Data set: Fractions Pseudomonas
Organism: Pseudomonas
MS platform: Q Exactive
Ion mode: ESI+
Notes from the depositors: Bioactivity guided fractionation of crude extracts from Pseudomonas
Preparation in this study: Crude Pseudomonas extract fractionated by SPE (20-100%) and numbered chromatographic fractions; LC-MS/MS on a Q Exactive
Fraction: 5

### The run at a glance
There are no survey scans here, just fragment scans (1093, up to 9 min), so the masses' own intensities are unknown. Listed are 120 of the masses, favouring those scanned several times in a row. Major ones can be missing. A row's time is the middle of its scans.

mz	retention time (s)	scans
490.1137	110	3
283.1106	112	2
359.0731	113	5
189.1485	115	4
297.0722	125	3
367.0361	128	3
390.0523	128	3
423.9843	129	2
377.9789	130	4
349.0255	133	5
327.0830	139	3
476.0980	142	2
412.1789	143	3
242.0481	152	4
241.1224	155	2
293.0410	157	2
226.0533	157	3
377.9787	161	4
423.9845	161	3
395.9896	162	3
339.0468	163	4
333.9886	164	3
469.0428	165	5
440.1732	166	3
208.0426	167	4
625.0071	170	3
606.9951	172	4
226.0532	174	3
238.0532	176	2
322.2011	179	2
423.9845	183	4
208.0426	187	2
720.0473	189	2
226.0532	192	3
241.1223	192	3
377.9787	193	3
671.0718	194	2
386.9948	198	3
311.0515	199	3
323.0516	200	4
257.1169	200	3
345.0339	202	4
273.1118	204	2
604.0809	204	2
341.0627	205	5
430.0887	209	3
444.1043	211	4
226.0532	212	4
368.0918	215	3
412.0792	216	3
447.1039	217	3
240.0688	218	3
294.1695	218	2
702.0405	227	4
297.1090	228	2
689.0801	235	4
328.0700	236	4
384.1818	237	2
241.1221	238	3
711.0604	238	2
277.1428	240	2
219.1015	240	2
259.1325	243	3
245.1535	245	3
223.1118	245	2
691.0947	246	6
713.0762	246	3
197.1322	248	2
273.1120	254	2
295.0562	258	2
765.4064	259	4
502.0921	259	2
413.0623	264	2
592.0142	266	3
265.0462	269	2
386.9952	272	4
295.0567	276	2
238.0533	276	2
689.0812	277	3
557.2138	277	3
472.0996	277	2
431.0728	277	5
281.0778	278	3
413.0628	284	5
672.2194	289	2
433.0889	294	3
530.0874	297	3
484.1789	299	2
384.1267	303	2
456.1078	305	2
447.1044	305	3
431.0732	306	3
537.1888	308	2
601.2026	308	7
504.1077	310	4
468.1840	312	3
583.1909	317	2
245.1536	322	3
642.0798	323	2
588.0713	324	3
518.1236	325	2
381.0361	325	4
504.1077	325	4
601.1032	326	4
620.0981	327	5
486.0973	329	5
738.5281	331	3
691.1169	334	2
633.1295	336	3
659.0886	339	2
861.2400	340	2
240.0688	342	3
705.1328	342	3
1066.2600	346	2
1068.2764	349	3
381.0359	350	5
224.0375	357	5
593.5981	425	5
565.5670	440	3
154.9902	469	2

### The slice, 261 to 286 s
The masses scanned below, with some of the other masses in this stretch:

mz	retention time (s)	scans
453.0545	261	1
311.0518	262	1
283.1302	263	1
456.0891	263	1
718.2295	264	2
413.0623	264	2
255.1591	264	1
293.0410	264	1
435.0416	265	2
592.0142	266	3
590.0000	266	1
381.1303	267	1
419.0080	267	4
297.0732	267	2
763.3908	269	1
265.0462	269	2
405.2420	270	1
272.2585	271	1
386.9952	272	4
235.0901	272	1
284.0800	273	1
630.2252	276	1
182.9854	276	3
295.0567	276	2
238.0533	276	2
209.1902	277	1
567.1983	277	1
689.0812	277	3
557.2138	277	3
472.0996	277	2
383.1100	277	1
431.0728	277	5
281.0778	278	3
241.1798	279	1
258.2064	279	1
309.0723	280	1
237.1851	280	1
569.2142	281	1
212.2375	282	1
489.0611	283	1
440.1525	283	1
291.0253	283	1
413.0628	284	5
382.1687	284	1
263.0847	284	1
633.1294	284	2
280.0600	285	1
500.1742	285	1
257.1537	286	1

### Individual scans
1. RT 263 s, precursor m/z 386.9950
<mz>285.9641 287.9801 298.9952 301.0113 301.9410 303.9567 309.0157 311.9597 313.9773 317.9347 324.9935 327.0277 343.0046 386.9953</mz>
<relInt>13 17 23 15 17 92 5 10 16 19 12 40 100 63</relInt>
Precursor loses CO2 to 343.0046. Tentative formulas, best first: C13H11N2O8S2+, score 0.65. The first would be C13H10N2O8S2 as [M+H]+. Assuming C13H11N2O8S2+: assigned ions: 343.0046 C12H11N2O6S2+, 327.0277 C12H11N2O7S+, 324.9935 C12H9N2O5S2+, 313.9773 C11H8NO6S2+, 303.9567 C9H6NO7S2+, 301.0113 C10H9N2O7S+, 298.9952 C10H7N2O7S+, 287.9801 C9H6NO8S+. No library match.

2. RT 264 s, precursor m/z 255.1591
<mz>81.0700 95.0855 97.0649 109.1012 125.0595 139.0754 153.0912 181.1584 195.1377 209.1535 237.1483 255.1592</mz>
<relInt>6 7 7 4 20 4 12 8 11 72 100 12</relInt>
Likely formula C14H22O4 ([M+H]+, ion C14H23O4+).
Fragment ions: 81.0700 C6H9+; 95.0855 C7H11+; 97.0649 C6H9O+; 109.1012 C8H13+; 125.0595 C7H9O2+; 139.0754 C8H11O2+; 153.0912 C9H13O2+; 181.1584 C12H21O+; 195.1377 C12H19O2+; 209.1535 C13H21O2+; 237.1483 C14H21O3+; 255.1592 C14H23O4+ precursor

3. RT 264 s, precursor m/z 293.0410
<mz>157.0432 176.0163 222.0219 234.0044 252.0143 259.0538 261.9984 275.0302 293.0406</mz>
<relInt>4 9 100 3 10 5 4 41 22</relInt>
Tentative composition C13H13N2O2S2+. Another ion of the same compound would help confirm this. Some main peaks are unassigned, so the spectrum may be mixed.

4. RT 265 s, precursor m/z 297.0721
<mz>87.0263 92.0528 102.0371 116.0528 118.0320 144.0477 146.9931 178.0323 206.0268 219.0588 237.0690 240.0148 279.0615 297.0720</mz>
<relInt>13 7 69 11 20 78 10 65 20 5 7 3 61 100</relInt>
Likely formula C13H16N2O2S2 ([M+H]+, ion C13H17N2O2S2+).
Fragment ions: 87.0263 C4H7S+; 92.0528 C3H10NS+; 102.0371 C4H8NS+; 116.0528 C5H10NS+; 118.0320 C4H8NOS+; 144.0477 C6H10NOS+; 146.9931 C5H7OS2+; 178.0323 C9H8NOS+; 206.0268 C10H8NO2S+; 219.0588 C11H11N2OS+; 237.0690 C11H13N2O2S+; 240.0148 C10H10NO2S2+; 279.0615 C13H15N2OS2+; 297.0720 C13H17N2O2S2+ precursor

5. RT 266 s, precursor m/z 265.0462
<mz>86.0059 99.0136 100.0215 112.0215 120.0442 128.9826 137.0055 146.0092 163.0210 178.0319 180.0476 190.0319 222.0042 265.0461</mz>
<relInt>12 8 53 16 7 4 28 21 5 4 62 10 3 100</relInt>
Likely formula C12H12N2OS2 ([M+H]+, ion C12H13N2OS2+).
Candidates for C12H12N2OS2 [M+H]+, with the chance of each: Oc1ccccc1C1=NC(C2N=CCS2)CS1 (in silico) (15%); none of these (85%)
Fragment ions: 86.0059 C3H4NS+; 100.0215 C4H6NS+; 112.0215 C5H6NS+; 120.0442 C7H6NO+; 128.9826 C5H5S2+; 137.0055 C7H5OS+; 146.0092 C5H8NS2+; 163.0210 C9H7OS+; 178.0319 C9H8NOS+; 180.0476 C9H10NOS+; 190.0319 C10H8NOS+; 222.0042 C10H8NOS2+; 265.0461 C12H13N2OS2+ precursor

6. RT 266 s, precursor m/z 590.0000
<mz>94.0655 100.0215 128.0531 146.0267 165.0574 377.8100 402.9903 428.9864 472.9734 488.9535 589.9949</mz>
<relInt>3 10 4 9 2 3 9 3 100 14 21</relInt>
Reads as inorganic or metal-containing ion.

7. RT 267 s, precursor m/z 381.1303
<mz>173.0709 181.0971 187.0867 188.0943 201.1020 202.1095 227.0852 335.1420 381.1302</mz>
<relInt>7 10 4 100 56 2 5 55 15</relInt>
Tentative formulas, best first: C18H25N2O3S2+, score 0.54. The first would be C18H24N2O3S2 as [M+H]+. Assuming C18H25N2O3S2+: peaks explained: 335.1420 C17H23N2O3S+, 227.0852 C10H15N2O2S+, 201.1020 C12H13N2O+, 187.0867 C11H11N2O+, 181.0971 C9H13N2O2+, 173.0709 C10H9N2O+. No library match.

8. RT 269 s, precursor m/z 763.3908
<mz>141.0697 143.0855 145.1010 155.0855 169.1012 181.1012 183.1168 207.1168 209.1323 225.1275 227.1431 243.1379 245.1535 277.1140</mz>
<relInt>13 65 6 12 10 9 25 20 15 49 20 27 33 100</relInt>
By mass alone: 169.1012 C13H13+, 155.0855 C12H11+, 145.1010 C11H13+, 143.0855 C11H11+, 141.0697 C11H9+. No formula scored well. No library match.

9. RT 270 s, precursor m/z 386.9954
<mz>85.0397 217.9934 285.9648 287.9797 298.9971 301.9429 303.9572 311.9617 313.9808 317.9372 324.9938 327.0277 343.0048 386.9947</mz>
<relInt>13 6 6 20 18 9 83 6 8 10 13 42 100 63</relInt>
Precursor loses CO2 to 343.0048. Tentative formulas, best first: C13H11N2O8S2+, score 0.78. The first would be C13H10N2O8S2 as [M+H]+. Assuming C13H11N2O8S2+: peaks explained: 343.0048 C12H11N2O6S2+, 327.0277 C12H11N2O7S+, 324.9938 C12H9N2O5S2+, 311.9617 C11H6NO6S2+, 303.9572 C9H6NO7S2+, 298.9971 C10H7N2O7S+, 287.9797 C9H6NO8S+, 85.0397 C3H5N2O+. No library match.

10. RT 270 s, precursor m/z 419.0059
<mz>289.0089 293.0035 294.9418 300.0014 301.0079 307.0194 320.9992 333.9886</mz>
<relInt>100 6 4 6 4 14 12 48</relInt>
Probably not a sample metabolite as such: iron adduct ion, FeC17H15O9+.

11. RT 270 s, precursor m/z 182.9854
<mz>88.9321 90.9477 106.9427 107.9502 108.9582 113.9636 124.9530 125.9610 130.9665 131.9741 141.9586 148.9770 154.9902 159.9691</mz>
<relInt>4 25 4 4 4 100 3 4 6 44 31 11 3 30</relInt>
Reads as inorganic or metal-containing ion.

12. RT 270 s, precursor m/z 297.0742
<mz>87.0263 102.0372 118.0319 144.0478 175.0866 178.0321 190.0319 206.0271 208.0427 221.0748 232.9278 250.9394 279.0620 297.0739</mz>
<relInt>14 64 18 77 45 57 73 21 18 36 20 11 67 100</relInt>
Likely formula C13H16N2O2S2 ([M+H]+, ion C13H17N2O2S2+). This scan alone may not settle the call.
Fragment ions: 87.0263 C4H7S+; 102.0372 C4H8NS+; 118.0319 C4H8NOS+; 144.0478 C6H10NOS+; 175.0866 C10H11N2O+; 178.0321 C9H8NOS+; 190.0319 C10H8NOS+; 206.0271 C10H8NO2S+; 208.0427 C10H10NO2S+; 221.0748 C11H13N2OS+; 279.0620 C13H15N2OS2+; 297.0739 C13H17N2O2S2+ precursor

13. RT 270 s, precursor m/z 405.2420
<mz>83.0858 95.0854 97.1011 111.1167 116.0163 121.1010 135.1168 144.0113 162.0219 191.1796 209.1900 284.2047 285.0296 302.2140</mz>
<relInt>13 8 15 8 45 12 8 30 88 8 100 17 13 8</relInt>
Tentative composition C19H37N2O5S+.
Candidates for C19H36N2O5S [M+H]+, with the chance of each: CCCCCCCCCCCC(O)CC(=O)NC(CS)C(=O)NCC(=O)O (in silico) (16%); none of these (84%)
Fragment ions: 83.0858 C6H11+; 95.0854 C7H11+; 97.1011 C7H13+; 111.1167 C8H15+; 116.0163 C4H6NOS+; 121.1010 C9H13+; 135.1168 C10H15+; 144.0113 C5H6NO2S+; 162.0219 C5H8NO3S+; 191.1796 C14H23+; 209.1900 C14H25O+; 284.2047 C16H30NOS+; 302.2140 C16H32NO2S+

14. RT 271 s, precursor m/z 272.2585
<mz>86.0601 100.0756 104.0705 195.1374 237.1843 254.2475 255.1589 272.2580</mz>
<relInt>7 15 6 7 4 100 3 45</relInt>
Likely formula C16H33NO2 ([M+H]+, ion C16H34NO2+).
Candidates for C16H33NO2 [M+H]+, with the chance of each: CCCCCCCCCCCCN1CCOC(O)C1 (in silico) (11%); none of these (89%)
Fragment ions: 86.0601 C4H8NO+; 100.0756 C5H10NO+; 104.0705 C4H10NO2+; 254.2475 C16H32NO+; 272.2580 C16H34NO2+ precursor

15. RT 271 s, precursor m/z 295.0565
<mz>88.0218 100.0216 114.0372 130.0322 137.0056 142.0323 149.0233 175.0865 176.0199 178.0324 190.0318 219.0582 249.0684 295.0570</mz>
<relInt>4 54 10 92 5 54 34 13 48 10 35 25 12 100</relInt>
Likely formula C13H14N2O2S2 ([M+H]+, ion C13H15N2O2S2+).
Candidates for C13H14N2O2S2 [M+H]+, with the chance of each: CN1C(=O)CSC1C1CSC(c2ccccc2O)=N1 (in silico) (19%); none of these (81%)
Fragment ions: 88.0218 C3H6NS+; 100.0216 C4H6NS+; 114.0372 C5H8NS+; 130.0322 C5H8NOS+; 137.0056 C7H5OS+; 142.0323 C6H8NOS+; 175.0865 C10H11N2O+; 176.0199 C6H10NOS2+; 178.0324 C9H8NOS+; 190.0318 C10H8NOS+; 219.0582 C11H11N2OS+; 249.0684 C12H13N2O2S+; 295.0570 C13H15N2O2S2+ precursor

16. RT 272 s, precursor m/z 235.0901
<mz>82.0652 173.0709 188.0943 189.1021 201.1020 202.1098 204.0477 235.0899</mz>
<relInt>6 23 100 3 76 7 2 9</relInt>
Tentative composition C12H15N2OS+.
Fragment ions: 82.0652 C5H8N+; 173.0709 C10H9N2O+; 188.0943 C11H12N2O+•; 201.1020 C12H13N2O+; 235.0899 C12H15N2OS+ precursor

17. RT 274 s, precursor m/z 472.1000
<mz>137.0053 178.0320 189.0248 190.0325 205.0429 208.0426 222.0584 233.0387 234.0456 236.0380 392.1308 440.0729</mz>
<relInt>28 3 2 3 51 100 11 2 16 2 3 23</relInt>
Tentative composition C22H22N3O5S2+.
Fragment ions: 137.0053 C7H5OS+; 205.0429 C10H9N2OS+; 208.0426 C10H10NO2S+; 222.0584 C11H12NO2S+; 440.0729 C21H18N3O4S2+

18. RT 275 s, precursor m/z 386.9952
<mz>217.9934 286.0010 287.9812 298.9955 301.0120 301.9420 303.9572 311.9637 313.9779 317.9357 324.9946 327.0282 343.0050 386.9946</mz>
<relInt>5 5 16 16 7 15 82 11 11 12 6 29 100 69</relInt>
Precursor loses CO2 to 343.0050, C2H5NO2 to 311.9637. Tentative formulas, best first: C13H11N2O8S2+, score 0.70. The first would be C13H10N2O8S2 as [M+H]+. Assuming C13H11N2O8S2+: assigned product ions: 343.0050 C12H11N2O6S2+, 327.0282 C12H11N2O7S+, 324.9946 C12H9N2O5S2+, 313.9779 C11H8NO6S2+, 311.9637 C11H6NO6S2+, 303.9572 C9H6NO7S2+, 301.0120 C10H9N2O7S+, 298.9955 C10H7N2O7S+, 287.9812 C9H6NO8S+, 286.0010 C10H8NO7S+. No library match.

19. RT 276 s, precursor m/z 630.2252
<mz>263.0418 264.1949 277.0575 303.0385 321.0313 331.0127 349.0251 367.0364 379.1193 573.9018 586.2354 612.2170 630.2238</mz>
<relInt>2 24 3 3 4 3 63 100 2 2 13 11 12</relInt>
Precursor loses CO2 to 586.2354. Tentative formulas, best first: C28H35F3N3O10+, score 0.72. The first would be C28H34F3N3O10 as [M+H]+. Assuming C28H35F3N3O10+: peaks explained: 612.2170 C28H33F3N3O9+, 586.2354 C27H35F3N3O8+, 264.1949 C16H26NO2+. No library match.

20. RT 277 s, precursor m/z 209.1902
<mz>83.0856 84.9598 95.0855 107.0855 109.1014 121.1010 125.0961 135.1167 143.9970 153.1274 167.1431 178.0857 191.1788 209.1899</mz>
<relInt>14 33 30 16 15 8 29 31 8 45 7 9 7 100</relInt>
Ion formula C14H25O+; adduct and structure open.
Fragment ions: 83.0856 C6H11+; 95.0855 C7H11+; 107.0855 C8H11+; 109.1014 C8H13+; 121.1010 C9H13+; 125.0961 C8H13O+; 135.1167 C10H15+; 153.1274 C10H17O+; 167.1431 C11H19O+; 191.1788 C14H23+; 209.1899 C14H25O+ precursor

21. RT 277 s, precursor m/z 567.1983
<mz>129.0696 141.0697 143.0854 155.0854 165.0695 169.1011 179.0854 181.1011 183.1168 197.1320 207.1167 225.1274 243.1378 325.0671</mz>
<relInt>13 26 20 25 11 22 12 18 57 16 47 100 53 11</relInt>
By mass alone: 169.1011 C13H13+, 155.0854 C12H11+, 143.0854 C11H11+, 141.0697 C11H9+, 129.0696 C10H9+. Tentative formulas, best first: C32H32NaO8+, score 0.15. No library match.

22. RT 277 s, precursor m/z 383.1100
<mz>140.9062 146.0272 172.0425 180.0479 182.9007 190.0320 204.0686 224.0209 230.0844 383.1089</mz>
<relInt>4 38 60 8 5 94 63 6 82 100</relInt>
Tentative composition C17H23N2O4S2+.
Fragment ions: 146.0272 C5H8NO2S+; 172.0425 C7H10NO2S+; 180.0479 C9H10NOS+; 190.0320 C10H8NOS+; 204.0686 C8H14NO3S+; 224.0209 C10H10NOS2+; 230.0844 C10H16NO3S+; 383.1089 C17H23N2O4S2+ precursor

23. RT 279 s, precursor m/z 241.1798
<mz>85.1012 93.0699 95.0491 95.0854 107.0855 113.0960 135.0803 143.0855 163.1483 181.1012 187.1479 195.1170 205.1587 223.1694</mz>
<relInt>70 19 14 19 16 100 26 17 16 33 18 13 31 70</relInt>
Ion formula C14H25O3+; adduct and structure open.
Fragment ions: 85.1012 C6H13+; 93.0699 C7H9+; 95.0491 C6H7O+; 95.0854 C7H11+; 107.0855 C8H11+; 113.0960 C7H13O+; 143.0855 C11H11+; 163.1483 C12H19+; 187.1479 C14H19+; 205.1587 C14H21O+; 223.1694 C14H23O2+

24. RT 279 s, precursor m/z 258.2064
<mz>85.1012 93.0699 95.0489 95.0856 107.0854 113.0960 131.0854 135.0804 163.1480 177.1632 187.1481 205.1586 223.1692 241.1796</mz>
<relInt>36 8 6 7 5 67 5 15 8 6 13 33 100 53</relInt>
Ion formula C14H28NO3+; adduct and structure open.
Fragment ions: 85.1012 C6H13+; 93.0699 C7H9+; 95.0489 C6H7O+; 95.0856 C7H11+; 107.0854 C8H11+; 113.0960 C7H13O+; 131.0854 C10H11+; 135.0804 C9H11O+; 163.1480 C12H19+; 177.1632 C13H21+; 187.1481 C14H19+; 205.1586 C14H21O+; 223.1692 C14H23O2+; 241.1796 C14H25O3+

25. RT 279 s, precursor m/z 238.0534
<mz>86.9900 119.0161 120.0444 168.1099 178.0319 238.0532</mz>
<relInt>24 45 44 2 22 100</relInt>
Likely formula C11H11NO3S ([M+H]+, ion C11H12NO3S+).
Candidates for C11H11NO3S [M+H]+, with the chance of each: COC(=O)C1CSC(c2ccccc2O)=N1 (46%); none of these (54%)
Fragment ions: 86.9900 C3H3OS+; 119.0161 C4H7O2S+; 120.0444 C7H6NO+; 178.0319 C9H8NOS+; 238.0532 C11H12NO3S+ precursor

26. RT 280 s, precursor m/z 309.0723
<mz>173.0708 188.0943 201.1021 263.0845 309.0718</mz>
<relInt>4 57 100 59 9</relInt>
Tentative formulas, best first: C14H17N2O2S2+, score 0.76. The first would be C14H16N2O2S2 as [M+H]+. Assuming C14H17N2O2S2+: fragments: 263.0845 C13H15N2O2S+, 201.1021 C12H13N2O+, 173.0708 C10H9N2O+. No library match.

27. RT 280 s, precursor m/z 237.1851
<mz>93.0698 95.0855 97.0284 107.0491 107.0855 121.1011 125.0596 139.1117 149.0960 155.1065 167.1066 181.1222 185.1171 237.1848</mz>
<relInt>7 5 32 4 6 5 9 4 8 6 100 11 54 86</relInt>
Ion formula C15H25O2+; adduct and structure open.
Fragment ions: 93.0698 C7H9+; 95.0855 C7H11+; 97.0284 C5H5O2+; 107.0491 C7H7O+; 107.0855 C8H11+; 121.1011 C9H13+; 125.0596 C7H9O2+; 139.1117 C9H15O+; 149.0960 C10H13O+; 155.1065 C9H15O2+; 167.1066 C10H15O2+; 181.1222 C11H17O2+; 237.1848 C15H25O2+ precursor

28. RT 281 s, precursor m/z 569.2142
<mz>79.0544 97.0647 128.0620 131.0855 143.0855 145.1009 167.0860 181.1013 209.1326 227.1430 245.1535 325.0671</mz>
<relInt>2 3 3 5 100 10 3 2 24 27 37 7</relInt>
By mass alone: 145.1009 C11H13+, 143.0855 C11H11+, 131.0855 C10H11+. Tentative formulas, best first: C27H38O11P+, score 0.28; C32H34NaO8+, score 0.27. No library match.

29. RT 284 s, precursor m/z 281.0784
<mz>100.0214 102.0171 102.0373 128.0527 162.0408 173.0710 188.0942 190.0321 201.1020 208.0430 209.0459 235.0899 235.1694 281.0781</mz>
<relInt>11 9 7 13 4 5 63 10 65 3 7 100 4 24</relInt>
Tentative formulas, best first: C13H17N2OS2+, score 0.23. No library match.

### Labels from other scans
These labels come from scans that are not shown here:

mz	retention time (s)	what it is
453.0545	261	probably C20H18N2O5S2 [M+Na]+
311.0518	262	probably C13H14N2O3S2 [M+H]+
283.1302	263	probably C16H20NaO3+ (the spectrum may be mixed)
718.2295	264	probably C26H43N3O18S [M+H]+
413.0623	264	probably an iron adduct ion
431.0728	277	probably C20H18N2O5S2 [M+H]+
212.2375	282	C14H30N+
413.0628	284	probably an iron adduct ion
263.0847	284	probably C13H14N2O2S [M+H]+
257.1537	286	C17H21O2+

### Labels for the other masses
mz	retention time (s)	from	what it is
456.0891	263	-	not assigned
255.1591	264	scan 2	probably C14H22O4 [M+H]+
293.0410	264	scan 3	tentatively C13H13N2O2S2+ (the spectrum may be mixed)
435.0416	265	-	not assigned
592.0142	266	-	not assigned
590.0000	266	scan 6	probably an inorganic or metal-containing ion
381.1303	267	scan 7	not assigned
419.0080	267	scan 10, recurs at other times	probably an iron adduct ion (perhaps background, or a peak's tail)
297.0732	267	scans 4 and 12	probably C13H16N2O2S2 [M+H]+
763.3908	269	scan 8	not assigned
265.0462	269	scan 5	probably C12H12N2OS2 [M+H]+
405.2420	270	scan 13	tentatively C19H37N2O5S+
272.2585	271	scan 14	probably C16H33NO2 [M+H]+
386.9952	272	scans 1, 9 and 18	not assigned
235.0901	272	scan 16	tentatively C12H15N2OS+
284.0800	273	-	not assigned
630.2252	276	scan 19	not assigned
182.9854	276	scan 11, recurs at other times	probably an inorganic or metal-containing ion (perhaps background, or a peak's tail)
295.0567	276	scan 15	probably C13H14N2O2S2 [M+H]+
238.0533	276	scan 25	probably C11H11NO3S [M+H]+
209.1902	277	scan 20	C14H25O+
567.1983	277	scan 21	not assigned
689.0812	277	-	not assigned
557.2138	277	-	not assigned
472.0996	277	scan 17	tentatively C22H22N3O5S2+
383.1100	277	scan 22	tentatively C17H23N2O4S2+
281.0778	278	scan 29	not assigned
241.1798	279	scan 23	C14H25O3+
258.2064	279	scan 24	C14H28NO3+
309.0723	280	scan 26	not assigned
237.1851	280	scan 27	C15H25O2+
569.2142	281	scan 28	not assigned
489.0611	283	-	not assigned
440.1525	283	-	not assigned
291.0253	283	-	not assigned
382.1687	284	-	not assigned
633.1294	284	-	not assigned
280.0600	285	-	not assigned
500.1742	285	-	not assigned